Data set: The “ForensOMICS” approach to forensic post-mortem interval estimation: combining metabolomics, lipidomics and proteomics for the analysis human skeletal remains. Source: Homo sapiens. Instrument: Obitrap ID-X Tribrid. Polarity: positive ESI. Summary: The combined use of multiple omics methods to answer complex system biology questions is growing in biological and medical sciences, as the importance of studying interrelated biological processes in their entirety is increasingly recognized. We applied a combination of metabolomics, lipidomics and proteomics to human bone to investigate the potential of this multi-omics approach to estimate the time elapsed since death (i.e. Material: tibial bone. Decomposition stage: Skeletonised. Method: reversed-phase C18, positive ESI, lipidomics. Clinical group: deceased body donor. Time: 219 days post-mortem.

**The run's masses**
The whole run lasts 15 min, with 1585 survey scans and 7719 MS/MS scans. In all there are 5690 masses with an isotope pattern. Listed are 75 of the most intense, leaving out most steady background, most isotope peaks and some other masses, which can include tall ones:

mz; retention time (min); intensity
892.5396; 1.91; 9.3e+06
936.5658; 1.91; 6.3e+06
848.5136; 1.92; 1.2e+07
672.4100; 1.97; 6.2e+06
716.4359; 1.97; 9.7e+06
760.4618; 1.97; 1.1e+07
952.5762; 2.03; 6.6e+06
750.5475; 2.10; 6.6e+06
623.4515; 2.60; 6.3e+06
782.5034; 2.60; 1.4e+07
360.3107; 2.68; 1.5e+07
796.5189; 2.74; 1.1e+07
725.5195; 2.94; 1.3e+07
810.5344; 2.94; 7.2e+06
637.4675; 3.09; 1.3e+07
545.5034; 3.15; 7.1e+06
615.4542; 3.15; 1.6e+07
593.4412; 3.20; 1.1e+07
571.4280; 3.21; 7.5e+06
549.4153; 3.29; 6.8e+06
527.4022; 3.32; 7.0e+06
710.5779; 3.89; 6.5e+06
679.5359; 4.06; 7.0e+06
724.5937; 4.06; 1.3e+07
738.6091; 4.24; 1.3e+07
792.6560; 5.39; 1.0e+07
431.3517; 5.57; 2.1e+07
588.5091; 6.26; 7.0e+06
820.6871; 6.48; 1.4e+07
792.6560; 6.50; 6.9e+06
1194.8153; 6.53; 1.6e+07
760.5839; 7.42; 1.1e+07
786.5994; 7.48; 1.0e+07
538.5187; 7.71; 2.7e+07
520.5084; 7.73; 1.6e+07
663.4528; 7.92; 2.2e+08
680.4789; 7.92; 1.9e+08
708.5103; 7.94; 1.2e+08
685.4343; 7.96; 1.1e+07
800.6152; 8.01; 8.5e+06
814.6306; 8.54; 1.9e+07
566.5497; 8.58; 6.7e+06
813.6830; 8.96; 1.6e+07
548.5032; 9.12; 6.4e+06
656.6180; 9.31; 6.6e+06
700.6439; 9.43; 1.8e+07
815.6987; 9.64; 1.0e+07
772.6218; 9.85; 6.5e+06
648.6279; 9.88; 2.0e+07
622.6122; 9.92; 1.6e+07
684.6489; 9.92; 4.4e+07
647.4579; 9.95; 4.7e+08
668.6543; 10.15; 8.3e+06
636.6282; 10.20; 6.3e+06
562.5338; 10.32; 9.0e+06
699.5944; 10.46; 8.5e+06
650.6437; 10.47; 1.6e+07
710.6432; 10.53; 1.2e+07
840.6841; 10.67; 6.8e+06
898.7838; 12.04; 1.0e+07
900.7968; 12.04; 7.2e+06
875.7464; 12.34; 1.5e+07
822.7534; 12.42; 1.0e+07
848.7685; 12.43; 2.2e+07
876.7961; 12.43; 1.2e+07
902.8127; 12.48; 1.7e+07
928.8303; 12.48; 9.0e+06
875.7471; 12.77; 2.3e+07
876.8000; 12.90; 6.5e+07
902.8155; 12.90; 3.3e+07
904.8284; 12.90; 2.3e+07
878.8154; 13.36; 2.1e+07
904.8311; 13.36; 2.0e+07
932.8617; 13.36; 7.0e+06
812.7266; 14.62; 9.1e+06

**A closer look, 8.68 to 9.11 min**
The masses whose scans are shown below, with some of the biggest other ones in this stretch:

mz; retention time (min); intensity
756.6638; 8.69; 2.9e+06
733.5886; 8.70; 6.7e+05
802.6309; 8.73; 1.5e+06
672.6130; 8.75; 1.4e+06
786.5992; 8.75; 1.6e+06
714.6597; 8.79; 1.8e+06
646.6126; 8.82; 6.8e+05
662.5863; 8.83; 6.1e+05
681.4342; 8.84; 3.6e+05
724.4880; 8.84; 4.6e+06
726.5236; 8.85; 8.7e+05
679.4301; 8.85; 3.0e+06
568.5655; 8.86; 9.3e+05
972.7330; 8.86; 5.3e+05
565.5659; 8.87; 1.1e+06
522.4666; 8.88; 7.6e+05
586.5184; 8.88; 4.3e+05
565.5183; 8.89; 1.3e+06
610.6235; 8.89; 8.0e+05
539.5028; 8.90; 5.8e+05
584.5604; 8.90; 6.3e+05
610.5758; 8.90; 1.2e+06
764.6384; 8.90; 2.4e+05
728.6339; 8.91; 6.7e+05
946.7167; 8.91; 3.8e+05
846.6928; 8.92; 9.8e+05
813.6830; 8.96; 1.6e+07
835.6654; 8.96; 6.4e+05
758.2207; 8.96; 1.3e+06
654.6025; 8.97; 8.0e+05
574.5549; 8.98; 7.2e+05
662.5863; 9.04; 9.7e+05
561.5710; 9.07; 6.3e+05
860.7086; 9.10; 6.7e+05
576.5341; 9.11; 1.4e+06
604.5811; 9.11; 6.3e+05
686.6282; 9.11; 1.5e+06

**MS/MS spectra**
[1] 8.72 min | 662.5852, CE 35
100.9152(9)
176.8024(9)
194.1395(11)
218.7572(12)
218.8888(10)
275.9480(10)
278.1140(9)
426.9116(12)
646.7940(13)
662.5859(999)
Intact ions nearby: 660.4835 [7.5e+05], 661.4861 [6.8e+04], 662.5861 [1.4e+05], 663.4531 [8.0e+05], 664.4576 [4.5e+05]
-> Reads as inorganic or metal-containing ion.

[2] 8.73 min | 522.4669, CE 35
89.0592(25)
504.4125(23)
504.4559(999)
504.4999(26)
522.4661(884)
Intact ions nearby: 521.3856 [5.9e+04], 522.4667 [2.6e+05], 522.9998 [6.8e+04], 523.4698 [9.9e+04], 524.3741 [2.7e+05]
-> Mass differences fit H2O to 504.4559. Formula candidates: C36H60NO+ 0.78. Top candidate: [M+H]+ of C36H59NO. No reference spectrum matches.

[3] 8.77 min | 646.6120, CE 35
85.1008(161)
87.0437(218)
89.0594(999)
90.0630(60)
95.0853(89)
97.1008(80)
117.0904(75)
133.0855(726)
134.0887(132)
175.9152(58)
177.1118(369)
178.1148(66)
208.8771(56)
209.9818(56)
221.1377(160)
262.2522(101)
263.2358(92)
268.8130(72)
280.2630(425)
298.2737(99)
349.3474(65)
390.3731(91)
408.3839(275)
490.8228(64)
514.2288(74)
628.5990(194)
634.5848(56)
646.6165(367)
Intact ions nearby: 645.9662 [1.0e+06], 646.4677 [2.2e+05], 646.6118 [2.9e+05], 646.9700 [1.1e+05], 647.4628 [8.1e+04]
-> Tentative composition C42H80NO3+. The spectrum may be mixed.
Peak assignments: m/z 85.1008 C6H13+; m/z 87.0437 C4H7O2+; m/z 95.0853 C7H11+; m/z 97.1008 C7H13+; m/z 117.0904 C6H13O2+; m/z 262.2522 C18H32N+; m/z 263.2358 C18H31O+; m/z 280.2630 C18H34NO+; m/z 298.2737 C18H36NO2+; m/z 390.3731 C26H48NO+; m/z 408.3839 C26H50NO2+; m/z 628.5990 C42H78NO2+; m/z 646.6165 precursor

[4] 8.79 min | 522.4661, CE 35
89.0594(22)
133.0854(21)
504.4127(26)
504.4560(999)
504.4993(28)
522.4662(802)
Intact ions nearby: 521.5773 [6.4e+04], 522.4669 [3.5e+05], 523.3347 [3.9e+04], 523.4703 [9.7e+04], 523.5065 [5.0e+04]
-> Mass differences fit H2O to 504.4560. Formula candidates: C36H60NO+ 0.93. Top candidate: [M+H]+ of C36H59NO. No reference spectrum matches.

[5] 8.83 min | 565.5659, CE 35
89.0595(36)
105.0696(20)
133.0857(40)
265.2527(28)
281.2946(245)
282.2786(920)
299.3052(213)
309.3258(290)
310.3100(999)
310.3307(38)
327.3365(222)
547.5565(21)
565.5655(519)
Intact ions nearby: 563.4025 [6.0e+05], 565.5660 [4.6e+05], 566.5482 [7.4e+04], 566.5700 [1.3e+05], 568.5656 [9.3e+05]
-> Ion formula C36H73N2O2+; adduct and structure open. Class: Fatty Acyls.
Peak assignments: m/z 281.2946 C18H37N2+; m/z 282.2786 C18H36NO+; m/z 299.3052 C18H39N2O+; m/z 309.3258 C20H41N2+; m/z 310.3100 C20H40NO+; m/z 327.3365 C20H43N2O+; m/z 565.5655 precursor

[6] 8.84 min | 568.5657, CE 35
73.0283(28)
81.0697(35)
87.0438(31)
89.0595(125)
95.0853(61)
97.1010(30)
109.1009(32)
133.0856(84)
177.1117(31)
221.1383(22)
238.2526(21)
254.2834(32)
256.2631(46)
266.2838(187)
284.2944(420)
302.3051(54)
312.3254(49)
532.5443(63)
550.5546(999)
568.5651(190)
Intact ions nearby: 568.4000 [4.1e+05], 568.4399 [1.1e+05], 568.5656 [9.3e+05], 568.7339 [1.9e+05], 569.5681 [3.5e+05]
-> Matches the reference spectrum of Cer 36:0;O2: C36H73NO3, ion [M+H]+. Compound class: ceramide.
Peak assignments: m/z 95.0853 C7H11+; m/z 97.1010 C7H13+; m/z 109.1009 C8H13+; m/z 238.2526 C16H32N+; m/z 254.2834 C17H36N+; m/z 256.2631 C16H34NO+; m/z 266.2838 C18H36N+; m/z 284.2944 C18H38NO+; m/z 302.3051 C18H40NO2+; m/z 312.3254 C20H42NO+; m/z 532.5443 C36H70NO+; m/z 550.5546 C36H72NO2+; m/z 568.5651 precursor

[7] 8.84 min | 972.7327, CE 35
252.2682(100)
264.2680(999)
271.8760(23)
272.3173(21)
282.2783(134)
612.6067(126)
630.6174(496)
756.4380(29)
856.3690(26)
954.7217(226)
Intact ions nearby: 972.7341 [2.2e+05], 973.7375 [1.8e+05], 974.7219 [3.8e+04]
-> Ion C54H102NO13+, likely [M+H]+ of C54H101NO13; structure open. Class: Sphingolipids.
Peak assignments: m/z 252.2682 C17H34N+; m/z 264.2680 C18H34N+; m/z 282.2783 C18H36NO+; m/z 612.6067 C42H78NO+; m/z 630.6174 C42H80NO2+; m/z 954.7217 C54H100NO12+

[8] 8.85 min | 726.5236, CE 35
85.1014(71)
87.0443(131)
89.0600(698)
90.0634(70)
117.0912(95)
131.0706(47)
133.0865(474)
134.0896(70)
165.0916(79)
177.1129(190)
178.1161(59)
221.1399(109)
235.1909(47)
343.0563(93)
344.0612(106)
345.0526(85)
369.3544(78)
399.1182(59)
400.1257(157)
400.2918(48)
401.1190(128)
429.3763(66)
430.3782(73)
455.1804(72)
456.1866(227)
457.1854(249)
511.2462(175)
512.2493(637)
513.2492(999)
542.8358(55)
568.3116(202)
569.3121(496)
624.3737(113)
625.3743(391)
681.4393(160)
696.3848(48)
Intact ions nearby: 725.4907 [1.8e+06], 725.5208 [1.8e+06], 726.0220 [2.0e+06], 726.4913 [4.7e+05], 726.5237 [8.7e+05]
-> Fragments with one fitting formula: 117.0912 C6H13O2+, 87.0443 C4H7O2+, 85.1014 C6H13+. Formula: undetermined. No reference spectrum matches. The spectrum may be mixed.

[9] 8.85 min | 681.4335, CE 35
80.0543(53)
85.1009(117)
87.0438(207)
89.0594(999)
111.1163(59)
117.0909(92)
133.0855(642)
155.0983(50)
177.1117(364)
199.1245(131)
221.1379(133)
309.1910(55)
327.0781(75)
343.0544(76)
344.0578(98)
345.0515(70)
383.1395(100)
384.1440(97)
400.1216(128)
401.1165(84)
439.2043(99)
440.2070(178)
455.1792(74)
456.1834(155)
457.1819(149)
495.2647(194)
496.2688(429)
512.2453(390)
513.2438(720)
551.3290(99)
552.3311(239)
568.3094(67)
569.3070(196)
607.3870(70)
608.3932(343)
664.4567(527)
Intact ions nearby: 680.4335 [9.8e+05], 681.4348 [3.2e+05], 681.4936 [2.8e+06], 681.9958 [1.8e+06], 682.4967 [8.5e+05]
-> Fragments with one fitting formula: 117.0909 C6H13O2+, 111.1163 C8H15+, 89.0594 C4H9O2+, 87.0438 C4H7O2+, 85.1009 C6H13+. Formula candidates: C35H62N4O7P+ 0.09. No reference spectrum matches. The spectrum may be mixed.

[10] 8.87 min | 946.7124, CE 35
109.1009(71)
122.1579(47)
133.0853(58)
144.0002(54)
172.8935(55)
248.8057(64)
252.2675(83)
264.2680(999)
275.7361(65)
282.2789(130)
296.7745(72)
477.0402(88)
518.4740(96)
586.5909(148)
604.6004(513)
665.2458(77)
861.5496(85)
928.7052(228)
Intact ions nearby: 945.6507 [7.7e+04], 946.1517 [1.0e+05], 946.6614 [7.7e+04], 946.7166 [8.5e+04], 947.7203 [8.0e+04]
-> Ion C52H100NO13+, likely [M+H]+ of C52H99NO13; structure open. Class: Sphingolipids.
Peak assignments: m/z 109.1009 C8H13+; m/z 252.2675 C17H34N+; m/z 264.2680 C18H34N+; m/z 282.2789 C18H36NO+; m/z 586.5909 C40H76NO+; m/z 604.6004 C40H78NO2+; m/z 928.7052 C52H98NO12+

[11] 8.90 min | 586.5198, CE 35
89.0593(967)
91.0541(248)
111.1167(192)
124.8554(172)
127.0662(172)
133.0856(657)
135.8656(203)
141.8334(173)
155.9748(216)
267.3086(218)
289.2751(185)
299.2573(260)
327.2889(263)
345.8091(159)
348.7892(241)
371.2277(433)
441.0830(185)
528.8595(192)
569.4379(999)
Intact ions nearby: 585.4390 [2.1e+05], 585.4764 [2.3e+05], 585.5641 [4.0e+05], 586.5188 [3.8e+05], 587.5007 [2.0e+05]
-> Fragments with one fitting formula: 111.1167 C8H15+, 91.0541 C7H7+, 89.0593 C4H9O2+. Formula: undetermined. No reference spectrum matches.

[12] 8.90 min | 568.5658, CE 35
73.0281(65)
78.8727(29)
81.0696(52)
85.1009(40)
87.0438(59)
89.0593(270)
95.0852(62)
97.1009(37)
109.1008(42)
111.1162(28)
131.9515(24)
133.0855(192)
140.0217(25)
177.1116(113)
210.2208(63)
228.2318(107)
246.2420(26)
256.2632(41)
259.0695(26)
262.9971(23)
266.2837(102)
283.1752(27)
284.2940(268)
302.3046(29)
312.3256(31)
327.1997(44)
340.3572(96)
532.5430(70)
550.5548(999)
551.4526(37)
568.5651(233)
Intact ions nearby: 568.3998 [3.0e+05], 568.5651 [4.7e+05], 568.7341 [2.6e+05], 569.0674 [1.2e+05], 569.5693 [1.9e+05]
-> Ion C36H74NO3+, likely [M+H]+ of C36H73NO3; structure open. Class: Sphingolipids.
Peak assignments: m/z 73.0281 C3H5O2+; m/z 81.0696 C6H9+; m/z 87.0438 C4H7O2+; m/z 95.0852 C7H11+; m/z 109.1008 C8H13+; m/z 210.2208 C14H28N+; m/z 228.2318 C14H30NO+; m/z 256.2632 C16H34NO+; m/z 266.2837 C18H36N+; m/z 284.2940 C18H38NO+; m/z 340.3572 C22H46NO+; m/z 532.5430 C36H70NO+; m/z 550.5548 C36H72NO2+; m/z 568.5651 precursor

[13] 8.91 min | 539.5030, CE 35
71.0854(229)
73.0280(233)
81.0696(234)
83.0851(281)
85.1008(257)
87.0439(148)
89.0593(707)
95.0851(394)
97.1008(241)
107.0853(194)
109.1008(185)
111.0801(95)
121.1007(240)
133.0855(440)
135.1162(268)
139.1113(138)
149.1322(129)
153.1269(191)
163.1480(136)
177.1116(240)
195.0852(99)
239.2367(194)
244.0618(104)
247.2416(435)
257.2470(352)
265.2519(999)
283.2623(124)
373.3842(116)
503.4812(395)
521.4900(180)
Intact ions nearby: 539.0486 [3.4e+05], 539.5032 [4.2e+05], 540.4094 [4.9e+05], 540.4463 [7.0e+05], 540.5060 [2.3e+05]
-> Ion formula C34H67O4+; adduct and structure open. Class: Fatty Acyls.
Peak assignments: m/z 71.0854 C5H11+; m/z 73.0280 C3H5O2+; m/z 81.0696 C6H9+; m/z 83.0851 C6H11+; m/z 85.1008 C6H13+; m/z 87.0439 C4H7O2+; m/z 95.0851 C7H11+; m/z 97.1008 C7H13+; m/z 107.0853 C8H11+; m/z 109.1008 C8H13+; m/z 111.0801 C7H11O+; m/z 121.1007 C9H13+; m/z 135.1162 C10H15+; m/z 139.1113 C9H15O+; m/z 149.1322 C11H17+; m/z 153.1269 C10H17O+; m/z 163.1480 C12H19+; m/z 239.2367 C16H31O+; m/z 247.2416 C18H31+; m/z 257.2470 C16H33O2+; m/z 265.2519 C18H33O+; m/z 283.2623 C18H35O2+; m/z 503.4812 C34H63O2+; m/z 521.4900 C34H65O3+

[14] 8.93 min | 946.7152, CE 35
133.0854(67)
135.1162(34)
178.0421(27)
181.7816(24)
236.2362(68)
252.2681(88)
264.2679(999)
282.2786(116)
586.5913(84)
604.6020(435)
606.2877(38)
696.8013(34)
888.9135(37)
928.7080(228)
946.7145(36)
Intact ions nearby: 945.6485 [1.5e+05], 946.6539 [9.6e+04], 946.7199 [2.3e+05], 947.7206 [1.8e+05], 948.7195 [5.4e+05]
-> Ion C52H100NO13+, likely [M+H]+ of C52H99NO13; structure open. Class: Sphingolipids.
Peak assignments: m/z 236.2362 C16H30N+; m/z 252.2681 C17H34N+; m/z 264.2679 C18H34N+; m/z 282.2786 C18H36NO+; m/z 586.5913 C40H76NO+; m/z 604.6020 C40H78NO2+; m/z 928.7080 C52H98NO12+; m/z 946.7145 precursor

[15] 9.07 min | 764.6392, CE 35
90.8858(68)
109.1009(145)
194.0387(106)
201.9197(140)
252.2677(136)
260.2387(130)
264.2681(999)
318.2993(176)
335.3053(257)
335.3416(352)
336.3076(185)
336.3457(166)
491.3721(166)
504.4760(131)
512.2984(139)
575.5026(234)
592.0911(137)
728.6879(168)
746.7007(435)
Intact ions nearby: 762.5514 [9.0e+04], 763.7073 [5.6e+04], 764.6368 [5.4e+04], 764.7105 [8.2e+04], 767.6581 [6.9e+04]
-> Probably HexCer 40:2;O2, C46H87NO8, as [M+H-H2O]+. The spectrum may be mixed.

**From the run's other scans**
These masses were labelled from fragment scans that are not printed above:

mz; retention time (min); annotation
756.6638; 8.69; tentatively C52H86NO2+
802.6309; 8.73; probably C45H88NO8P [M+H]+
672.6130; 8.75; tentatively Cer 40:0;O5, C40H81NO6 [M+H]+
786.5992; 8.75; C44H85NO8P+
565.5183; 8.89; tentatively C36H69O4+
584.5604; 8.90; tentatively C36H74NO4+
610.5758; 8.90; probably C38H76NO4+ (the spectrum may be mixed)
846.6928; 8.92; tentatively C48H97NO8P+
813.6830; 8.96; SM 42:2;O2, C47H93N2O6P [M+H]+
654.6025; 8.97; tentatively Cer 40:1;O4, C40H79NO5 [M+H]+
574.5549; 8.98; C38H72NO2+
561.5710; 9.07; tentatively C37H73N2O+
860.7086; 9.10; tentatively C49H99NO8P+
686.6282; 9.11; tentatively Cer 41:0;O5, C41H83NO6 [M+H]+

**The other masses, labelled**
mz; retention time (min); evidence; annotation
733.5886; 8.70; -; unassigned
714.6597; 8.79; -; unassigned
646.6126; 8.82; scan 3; tentatively C42H80NO3+ (the spectrum may be mixed)
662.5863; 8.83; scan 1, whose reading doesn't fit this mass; unassigned
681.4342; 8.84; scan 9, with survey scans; probably an isotope peak of 679.4301
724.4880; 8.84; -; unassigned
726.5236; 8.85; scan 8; unassigned
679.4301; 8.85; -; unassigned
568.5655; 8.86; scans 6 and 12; putatively Cer 36:0;O2, C36H73NO3 [M+H]+
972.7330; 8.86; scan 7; probably C54H101NO13 [M+H]+
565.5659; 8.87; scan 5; C36H73N2O2+
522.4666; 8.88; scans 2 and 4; unassigned
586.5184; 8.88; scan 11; unassigned
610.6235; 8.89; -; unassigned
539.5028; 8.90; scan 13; C34H67O4+
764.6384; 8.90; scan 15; likely HexCer 40:2;O2, C46H87NO8 [M+H-H2O]+ (the spectrum may be mixed)
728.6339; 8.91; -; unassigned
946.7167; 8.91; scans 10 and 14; probably C52H99NO13 [M+H]+
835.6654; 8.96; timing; probably [M+Na]+ of the molecule that gives 813.6830 (SM 42:2;O2)
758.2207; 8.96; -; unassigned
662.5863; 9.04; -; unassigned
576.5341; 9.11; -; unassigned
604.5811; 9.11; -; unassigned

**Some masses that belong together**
- At 8.96 min, 2 masses probably come from one molecule, SM 42:2;O2 (C47H93N2O6P): 813.6830 [M+H]+ and 835.6654 [M+Na]+.